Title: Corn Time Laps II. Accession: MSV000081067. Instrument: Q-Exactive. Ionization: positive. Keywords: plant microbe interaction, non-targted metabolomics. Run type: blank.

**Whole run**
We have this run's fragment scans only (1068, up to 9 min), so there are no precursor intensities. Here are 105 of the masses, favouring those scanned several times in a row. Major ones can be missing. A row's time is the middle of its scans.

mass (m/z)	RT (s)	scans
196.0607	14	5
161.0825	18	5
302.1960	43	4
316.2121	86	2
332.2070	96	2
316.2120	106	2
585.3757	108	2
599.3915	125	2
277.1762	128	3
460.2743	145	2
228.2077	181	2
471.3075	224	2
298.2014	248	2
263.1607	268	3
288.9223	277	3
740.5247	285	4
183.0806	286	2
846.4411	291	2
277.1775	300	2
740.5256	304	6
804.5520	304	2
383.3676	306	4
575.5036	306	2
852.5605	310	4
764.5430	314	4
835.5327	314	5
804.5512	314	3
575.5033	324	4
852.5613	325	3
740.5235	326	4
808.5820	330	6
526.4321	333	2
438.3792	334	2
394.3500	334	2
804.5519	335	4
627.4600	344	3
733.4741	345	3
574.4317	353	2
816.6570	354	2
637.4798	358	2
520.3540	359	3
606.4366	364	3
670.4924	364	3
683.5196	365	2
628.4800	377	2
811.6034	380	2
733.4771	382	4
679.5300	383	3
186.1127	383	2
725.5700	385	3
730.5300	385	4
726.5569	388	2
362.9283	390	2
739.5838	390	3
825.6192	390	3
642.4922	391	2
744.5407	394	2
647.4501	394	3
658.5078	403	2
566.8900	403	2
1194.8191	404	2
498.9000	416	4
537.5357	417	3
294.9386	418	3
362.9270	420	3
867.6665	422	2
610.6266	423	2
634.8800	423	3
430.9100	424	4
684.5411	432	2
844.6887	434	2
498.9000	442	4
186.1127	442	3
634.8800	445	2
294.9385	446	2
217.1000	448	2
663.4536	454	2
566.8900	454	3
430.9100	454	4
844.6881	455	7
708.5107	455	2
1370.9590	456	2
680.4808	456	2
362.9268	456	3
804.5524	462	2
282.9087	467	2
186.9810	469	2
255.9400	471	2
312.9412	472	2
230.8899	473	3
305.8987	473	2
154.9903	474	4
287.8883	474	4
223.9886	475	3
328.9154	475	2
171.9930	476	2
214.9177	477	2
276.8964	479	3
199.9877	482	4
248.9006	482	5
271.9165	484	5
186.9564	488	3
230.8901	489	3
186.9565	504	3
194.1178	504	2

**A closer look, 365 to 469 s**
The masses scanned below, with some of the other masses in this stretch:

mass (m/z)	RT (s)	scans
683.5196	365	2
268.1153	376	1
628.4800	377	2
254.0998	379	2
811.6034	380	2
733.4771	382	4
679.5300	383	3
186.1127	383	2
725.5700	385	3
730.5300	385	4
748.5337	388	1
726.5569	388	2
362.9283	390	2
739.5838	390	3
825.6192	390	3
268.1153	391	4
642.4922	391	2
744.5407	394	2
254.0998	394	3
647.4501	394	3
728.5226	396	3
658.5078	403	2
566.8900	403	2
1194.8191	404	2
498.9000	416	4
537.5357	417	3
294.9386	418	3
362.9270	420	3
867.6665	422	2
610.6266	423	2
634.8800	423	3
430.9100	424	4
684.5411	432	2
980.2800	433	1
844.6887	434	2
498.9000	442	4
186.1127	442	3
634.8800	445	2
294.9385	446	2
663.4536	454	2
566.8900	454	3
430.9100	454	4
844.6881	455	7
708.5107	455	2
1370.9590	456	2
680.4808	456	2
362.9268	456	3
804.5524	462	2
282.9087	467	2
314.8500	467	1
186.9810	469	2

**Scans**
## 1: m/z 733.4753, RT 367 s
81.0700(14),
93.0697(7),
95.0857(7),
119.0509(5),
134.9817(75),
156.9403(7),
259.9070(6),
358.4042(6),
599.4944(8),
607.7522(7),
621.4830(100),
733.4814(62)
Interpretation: Tentatively CCCCCC=CCC=CCCCCCCCC(=O)OCC(COP(=O)(O)OC)OC(=O)CCCCCCCC=CCC=CCCCCC or a related isomer (C40H71O8P, [M+Na]+). Estimated probability 0.61.
Fragment ions: 81.0700 C6H9+ | 93.0697 C7H9+ | 95.0857 C7H11+ | 134.9817 CH5NaO4P+ | 733.4814 C40H71NaO8P+ (precursor)

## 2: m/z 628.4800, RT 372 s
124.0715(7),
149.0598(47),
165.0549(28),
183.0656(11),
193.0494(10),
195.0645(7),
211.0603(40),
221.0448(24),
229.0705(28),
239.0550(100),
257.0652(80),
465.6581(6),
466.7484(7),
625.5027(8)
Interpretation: Ion formula probably C35H66NO8+. Estimated probability 0.51.
Fragment ions: 149.0598 C9H9O2+ | 165.0549 C9H9O3+ | 183.0656 C9H11O4+ | 193.0494 C10H9O4+ | 195.0645 C10H11O4+ | 211.0603 C10H11O5+ | 221.0448 C11H9O5+ | 229.0705 C10H13O6+ | 239.0550 C11H11O6+ | 257.0652 C11H13O7+

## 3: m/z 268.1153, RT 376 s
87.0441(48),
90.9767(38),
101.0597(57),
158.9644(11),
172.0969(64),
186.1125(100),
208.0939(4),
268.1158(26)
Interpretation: Ion formula probably C11H19NNaO5+. Another ion of the same compound would help confirm this. Estimated probability 0.59.
Fragment ions: 87.0441 C4H7O2+ | 101.0597 C5H9O2+ | 172.0969 C8H14NO3+ (loss of C3H5NaO2) | 186.1125 C9H16NO3+ (loss of C2H3NaO2) | 268.1158 C11H19NNaO5+ (precursor)

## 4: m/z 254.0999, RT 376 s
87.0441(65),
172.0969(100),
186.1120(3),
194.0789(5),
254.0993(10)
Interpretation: Tentatively 2-[acetyl(2-acetyloxyethyl)amino]ethyl acetate, CC(=O)OCCN(CCOC(C)=O)C(C)=O (C10H17NO5, [M+Na]+). Estimated probability 0.65. Class: Carboxylic acids and derivatives.
Possible structures for C10H17NO5 [M+Na]+ (probability): 2-[acetyl(2-acetyloxyethyl)amino]ethyl acetate, CC(=O)OCCN(CCOC(C)=O)C(C)=O, p=0.65 | other, p=0.35
Fragment ions: 87.0441 C4H7O2+ | 172.0969 C8H14NO3+ (loss of C2H3NaO2) | 194.0789 C8H13NNaO3+ (loss of C2H4O2) | 254.0993 C10H17NNaO5+ (precursor)

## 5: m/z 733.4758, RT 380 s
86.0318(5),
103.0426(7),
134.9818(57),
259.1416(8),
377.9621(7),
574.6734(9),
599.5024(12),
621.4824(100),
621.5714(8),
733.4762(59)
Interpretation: Tentatively CCCCCC=CCC=CCCCCCCCC(=O)OCC(COP(=O)(O)OC)OC(=O)CCCCCCCC=CCC=CCCCCC or a related isomer (C40H71O8P, [M+Na]+). Estimated probability 0.59.
Fragment ions: 134.9818 CH5NaO4P+ | 733.4762 C40H71NaO8P+ (precursor)

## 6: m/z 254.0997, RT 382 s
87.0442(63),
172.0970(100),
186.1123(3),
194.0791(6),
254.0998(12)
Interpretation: Tentatively 2-[acetyl(2-acetyloxyethyl)amino]ethyl acetate, CC(=O)OCCN(CCOC(C)=O)C(C)=O (C10H17NO5, [M+Na]+). Estimated probability 0.65.
Possible structures for C10H17NO5 [M+Na]+ (probability): 2-[acetyl(2-acetyloxyethyl)amino]ethyl acetate, CC(=O)OCCN(CCOC(C)=O)C(C)=O, p=0.65 | other, p=0.35
Fragment ions: 87.0442 C4H7O2+ | 172.0970 C8H14NO3+ (loss of C2H3NaO2) | 194.0791 C8H13NNaO3+ (loss of C2H4O2) | 254.0998 C10H17NNaO5+ (precursor)

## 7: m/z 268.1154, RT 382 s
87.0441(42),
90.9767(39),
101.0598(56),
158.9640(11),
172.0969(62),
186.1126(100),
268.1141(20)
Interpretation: Ion formula probably C11H19NNaO5+. Another ion of the same compound would help confirm this. Estimated probability 0.75.
Fragment ions: 87.0441 C4H7O2+ | 101.0598 C5H9O2+ | 172.0969 C8H14NO3+ (loss of C3H5NaO2) | 186.1126 C9H16NO3+ (loss of C2H3NaO2) | 268.1141 C11H19NNaO5+ (precursor)

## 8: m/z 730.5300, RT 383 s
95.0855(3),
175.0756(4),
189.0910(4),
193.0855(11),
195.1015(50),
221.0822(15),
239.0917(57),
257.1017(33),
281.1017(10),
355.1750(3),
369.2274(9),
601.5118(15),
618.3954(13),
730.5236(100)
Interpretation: Tentatively CCCCCC=CCC=CCCCCCCCC(=O)OCC(COP(=O)(O)OC)OC(=O)CCCCCCCC=CCC=CCCCCC or a related isomer (C40H71O8P, [M+NH4]+). What was isolated is the M+2 isotope of that ion. Estimated probability 0.54.

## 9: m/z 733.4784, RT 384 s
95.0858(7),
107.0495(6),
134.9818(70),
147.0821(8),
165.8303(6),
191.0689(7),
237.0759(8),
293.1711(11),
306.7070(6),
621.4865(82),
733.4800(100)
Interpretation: Ion formula C40H71NaO8P+; adduct and structure open.

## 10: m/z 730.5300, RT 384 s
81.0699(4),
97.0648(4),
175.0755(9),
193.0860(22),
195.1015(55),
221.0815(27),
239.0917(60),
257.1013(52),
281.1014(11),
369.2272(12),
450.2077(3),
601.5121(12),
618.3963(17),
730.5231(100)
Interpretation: Tentatively CCCCCC=CCC=CCCCCCCCC(=O)OCC(COP(=O)(O)OC)OC(=O)CCCCCCCC=CCC=CCCCCC or a related isomer (C40H71O8P, [M+NH4]+). What was isolated is the M+2 isotope of that ion. Estimated probability 0.53.

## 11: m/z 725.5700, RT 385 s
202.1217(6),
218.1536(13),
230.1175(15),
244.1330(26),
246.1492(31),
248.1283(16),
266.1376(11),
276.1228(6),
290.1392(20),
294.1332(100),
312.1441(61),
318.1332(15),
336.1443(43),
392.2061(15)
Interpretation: Formula candidates: C41H77N2O8+ 0.12. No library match.

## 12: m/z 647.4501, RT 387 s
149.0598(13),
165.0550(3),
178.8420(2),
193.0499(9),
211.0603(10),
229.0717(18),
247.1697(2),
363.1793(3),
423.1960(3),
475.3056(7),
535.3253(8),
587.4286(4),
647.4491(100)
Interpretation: Ion C36H64NaO8+, likely [M+Na]+ of C36H64O8; structure open. Estimated probability 0.73.
Fragment ions: 149.0598 C9H9O2+ | 165.0550 C9H9O3+ | 193.0499 C10H9O4+ | 211.0603 C10H11O5+ | 229.0717 C10H13O6+ | 247.1697 C16H23O2+ | 363.1793 C18H28NaO6+ | 475.3056 C26H44NaO6+ | 535.3253 C28H48NaO8+ | 587.4286 C34H60NaO6+ (loss of C2H4O2) | 647.4491 C36H64NaO8+ (precursor)

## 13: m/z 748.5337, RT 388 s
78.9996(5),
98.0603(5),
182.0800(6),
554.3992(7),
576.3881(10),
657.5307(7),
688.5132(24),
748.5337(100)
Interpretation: Precursor loses C2H4O2 to 688.5132. Low-mass fragments fit 98.0603 C5H8NO+. Formula: undetermined. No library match.

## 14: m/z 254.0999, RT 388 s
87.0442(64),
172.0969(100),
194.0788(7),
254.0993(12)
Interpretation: Tentatively 2-[acetyl(2-acetyloxyethyl)amino]ethyl acetate, CC(=O)OCCN(CCOC(C)=O)C(C)=O (C10H17NO5, [M+Na]+). Estimated probability 0.65.
Possible structures for C10H17NO5 [M+Na]+ (probability): 2-[acetyl(2-acetyloxyethyl)amino]ethyl acetate, CC(=O)OCCN(CCOC(C)=O)C(C)=O, p=0.65 | other, p=0.35
Fragment ions: 87.0442 C4H7O2+ | 172.0969 C8H14NO3+ (loss of C2H3NaO2) | 194.0788 C8H13NNaO3+ (loss of C2H4O2) | 254.0993 C10H17NNaO5+ (precursor)

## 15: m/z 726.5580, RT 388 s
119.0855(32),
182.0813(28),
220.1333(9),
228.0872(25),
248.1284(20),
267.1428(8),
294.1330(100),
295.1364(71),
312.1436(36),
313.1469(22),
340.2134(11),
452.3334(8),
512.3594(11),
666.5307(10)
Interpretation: Low-mass fragments fit 119.0855 C9H11+. Formula: undetermined. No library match.

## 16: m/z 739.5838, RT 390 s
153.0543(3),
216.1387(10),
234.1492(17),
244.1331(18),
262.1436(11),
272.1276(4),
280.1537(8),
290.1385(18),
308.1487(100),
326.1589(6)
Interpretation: Formula candidates: C42H79N2O8+ 0.42. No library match.

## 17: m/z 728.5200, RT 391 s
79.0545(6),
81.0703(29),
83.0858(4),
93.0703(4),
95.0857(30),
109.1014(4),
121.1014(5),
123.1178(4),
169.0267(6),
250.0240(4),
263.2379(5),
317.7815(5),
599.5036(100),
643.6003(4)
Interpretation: [M+NH4]+ of C40H71O8P; probably CCCCCC=CCC=CCCCCCCCC(=O)OCC(COP(=O)(O)OC)OC(=O)CCCCCCCC=CCC=CCCCCC or a near isomer. Estimated probability 0.72.
Fragment ions: 79.0545 C6H7+ | 81.0703 C6H9+ | 93.0703 C7H9+ | 95.0857 C7H11+ | 109.1014 C8H13+ | 121.1014 C9H13+ | 123.1178 C9H15+ | 169.0267 C4H10O5P+ | 263.2379 C18H31O+ | 599.5036 C39H67O4+

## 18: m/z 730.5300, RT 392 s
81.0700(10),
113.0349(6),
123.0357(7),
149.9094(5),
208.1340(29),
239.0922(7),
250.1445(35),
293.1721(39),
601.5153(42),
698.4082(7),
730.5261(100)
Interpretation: Ion formula probably C40H75NO8P+. What was isolated is the M+2 isotope of that ion.

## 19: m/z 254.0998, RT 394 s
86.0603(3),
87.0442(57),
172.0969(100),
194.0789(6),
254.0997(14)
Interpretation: Tentatively 2-[acetyl(2-acetyloxyethyl)amino]ethyl acetate, CC(=O)OCCN(CCOC(C)=O)C(C)=O (C10H17NO5, [M+Na]+). Estimated probability 0.65.
Possible structures for C10H17NO5 [M+Na]+ (probability): 2-[acetyl(2-acetyloxyethyl)amino]ethyl acetate, CC(=O)OCCN(CCOC(C)=O)C(C)=O, p=0.65 | other, p=0.35
Fragment ions: 87.0442 C4H7O2+ | 172.0969 C8H14NO3+ (loss of C2H3NaO2) | 194.0789 C8H13NNaO3+ (loss of C2H4O2) | 254.0997 C10H17NNaO5+ (precursor)

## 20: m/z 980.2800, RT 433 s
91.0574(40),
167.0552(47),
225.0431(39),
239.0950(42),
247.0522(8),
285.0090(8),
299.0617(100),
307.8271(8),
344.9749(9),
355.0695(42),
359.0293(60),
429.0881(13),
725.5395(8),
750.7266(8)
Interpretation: Likely siloxane background ion. Estimated probability 0.95.

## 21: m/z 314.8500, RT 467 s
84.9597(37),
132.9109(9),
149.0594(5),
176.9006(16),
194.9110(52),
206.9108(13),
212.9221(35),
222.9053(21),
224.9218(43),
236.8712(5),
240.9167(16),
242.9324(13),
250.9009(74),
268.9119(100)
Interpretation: Likely inorganic or metal-containing ion. Estimated probability 0.80.

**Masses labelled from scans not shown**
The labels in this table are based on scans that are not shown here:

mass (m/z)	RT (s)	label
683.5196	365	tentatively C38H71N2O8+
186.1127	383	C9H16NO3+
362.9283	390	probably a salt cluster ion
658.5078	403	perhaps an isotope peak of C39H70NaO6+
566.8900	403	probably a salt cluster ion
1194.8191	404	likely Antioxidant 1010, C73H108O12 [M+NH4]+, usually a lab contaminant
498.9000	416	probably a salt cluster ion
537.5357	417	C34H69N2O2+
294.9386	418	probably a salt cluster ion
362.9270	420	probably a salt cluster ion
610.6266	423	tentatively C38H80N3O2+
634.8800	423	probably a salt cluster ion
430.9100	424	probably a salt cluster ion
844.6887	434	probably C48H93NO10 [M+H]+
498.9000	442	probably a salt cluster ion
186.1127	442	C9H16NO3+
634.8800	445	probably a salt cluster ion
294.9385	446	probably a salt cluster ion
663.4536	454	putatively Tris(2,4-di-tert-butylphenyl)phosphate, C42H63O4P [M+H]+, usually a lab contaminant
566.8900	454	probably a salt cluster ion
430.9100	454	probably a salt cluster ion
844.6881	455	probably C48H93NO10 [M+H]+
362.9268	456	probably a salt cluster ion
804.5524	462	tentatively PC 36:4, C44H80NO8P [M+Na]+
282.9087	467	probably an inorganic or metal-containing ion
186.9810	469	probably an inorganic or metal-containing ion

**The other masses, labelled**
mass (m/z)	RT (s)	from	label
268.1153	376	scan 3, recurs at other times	tentatively C11H19NNaO5+ (perhaps background, or a peak's tail)
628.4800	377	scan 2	tentatively C35H66NO8+
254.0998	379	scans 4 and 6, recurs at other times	tentatively 2-[acetyl(2-acetyloxyethyl)amino]ethyl acetate, C10H17NO5 [M+Na]+, usually a lab contaminant (perhaps background, or a peak's tail)
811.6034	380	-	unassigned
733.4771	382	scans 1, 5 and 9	tentatively CCCCCC=CCC=CCCCCCCCC(=O)OCC(COP(=O)(O)OC)OC(=O)CCCCCCCC=CCC=CCCCCC or an isomer, C40H71O8P [M+Na]+
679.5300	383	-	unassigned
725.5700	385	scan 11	unassigned
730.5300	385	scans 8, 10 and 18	perhaps an isotope peak of C40H75NO8P+
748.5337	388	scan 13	unassigned
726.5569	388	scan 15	unassigned
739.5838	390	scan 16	unassigned
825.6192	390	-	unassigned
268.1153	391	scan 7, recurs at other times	tentatively C11H19NNaO5+ (perhaps background, or a peak's tail)
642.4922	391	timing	probably [M+NH4]+ of the molecule that gives 647.4501 (C36H64O8)
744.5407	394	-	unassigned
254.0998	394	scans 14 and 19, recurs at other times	tentatively 2-[acetyl(2-acetyloxyethyl)amino]ethyl acetate, C10H17NO5 [M+Na]+, usually a lab contaminant (perhaps background, or a peak's tail)
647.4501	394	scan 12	probably C36H64O8 [M+Na]+
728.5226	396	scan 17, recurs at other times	likely CCCCCC=CCC=CCCCCCCCC(=O)OCC(COP(=O)(O)OC)OC(=O)CCCCCCCC=CCC=CCCCCC or an isomer, C40H71O8P [M+NH4]+ (perhaps background, or a peak's tail)
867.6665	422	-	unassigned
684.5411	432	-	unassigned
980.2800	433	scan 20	probably a siloxane background ion
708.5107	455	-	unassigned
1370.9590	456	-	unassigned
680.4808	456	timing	probably [M+NH4]+ of the molecule that gives 663.4536 (putatively Tris(2,4-di-tert-butylphenyl)phosphate), usually a lab contaminant
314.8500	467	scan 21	probably an inorganic or metal-containing ion

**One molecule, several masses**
- At 394 s, 2 masses probably come from one molecule, C36H64O8: 647.4501 [M+Na]+ and 642.4922 [M+NH4]+.
- At 454 s, 2 masses probably come from one molecule, putatively Tris(2,4-di-tert-butylphenyl)phosphate (C42H63O4P), usually a lab contaminant: 663.4536 [M+H]+ and 680.4808 [M+NH4]+.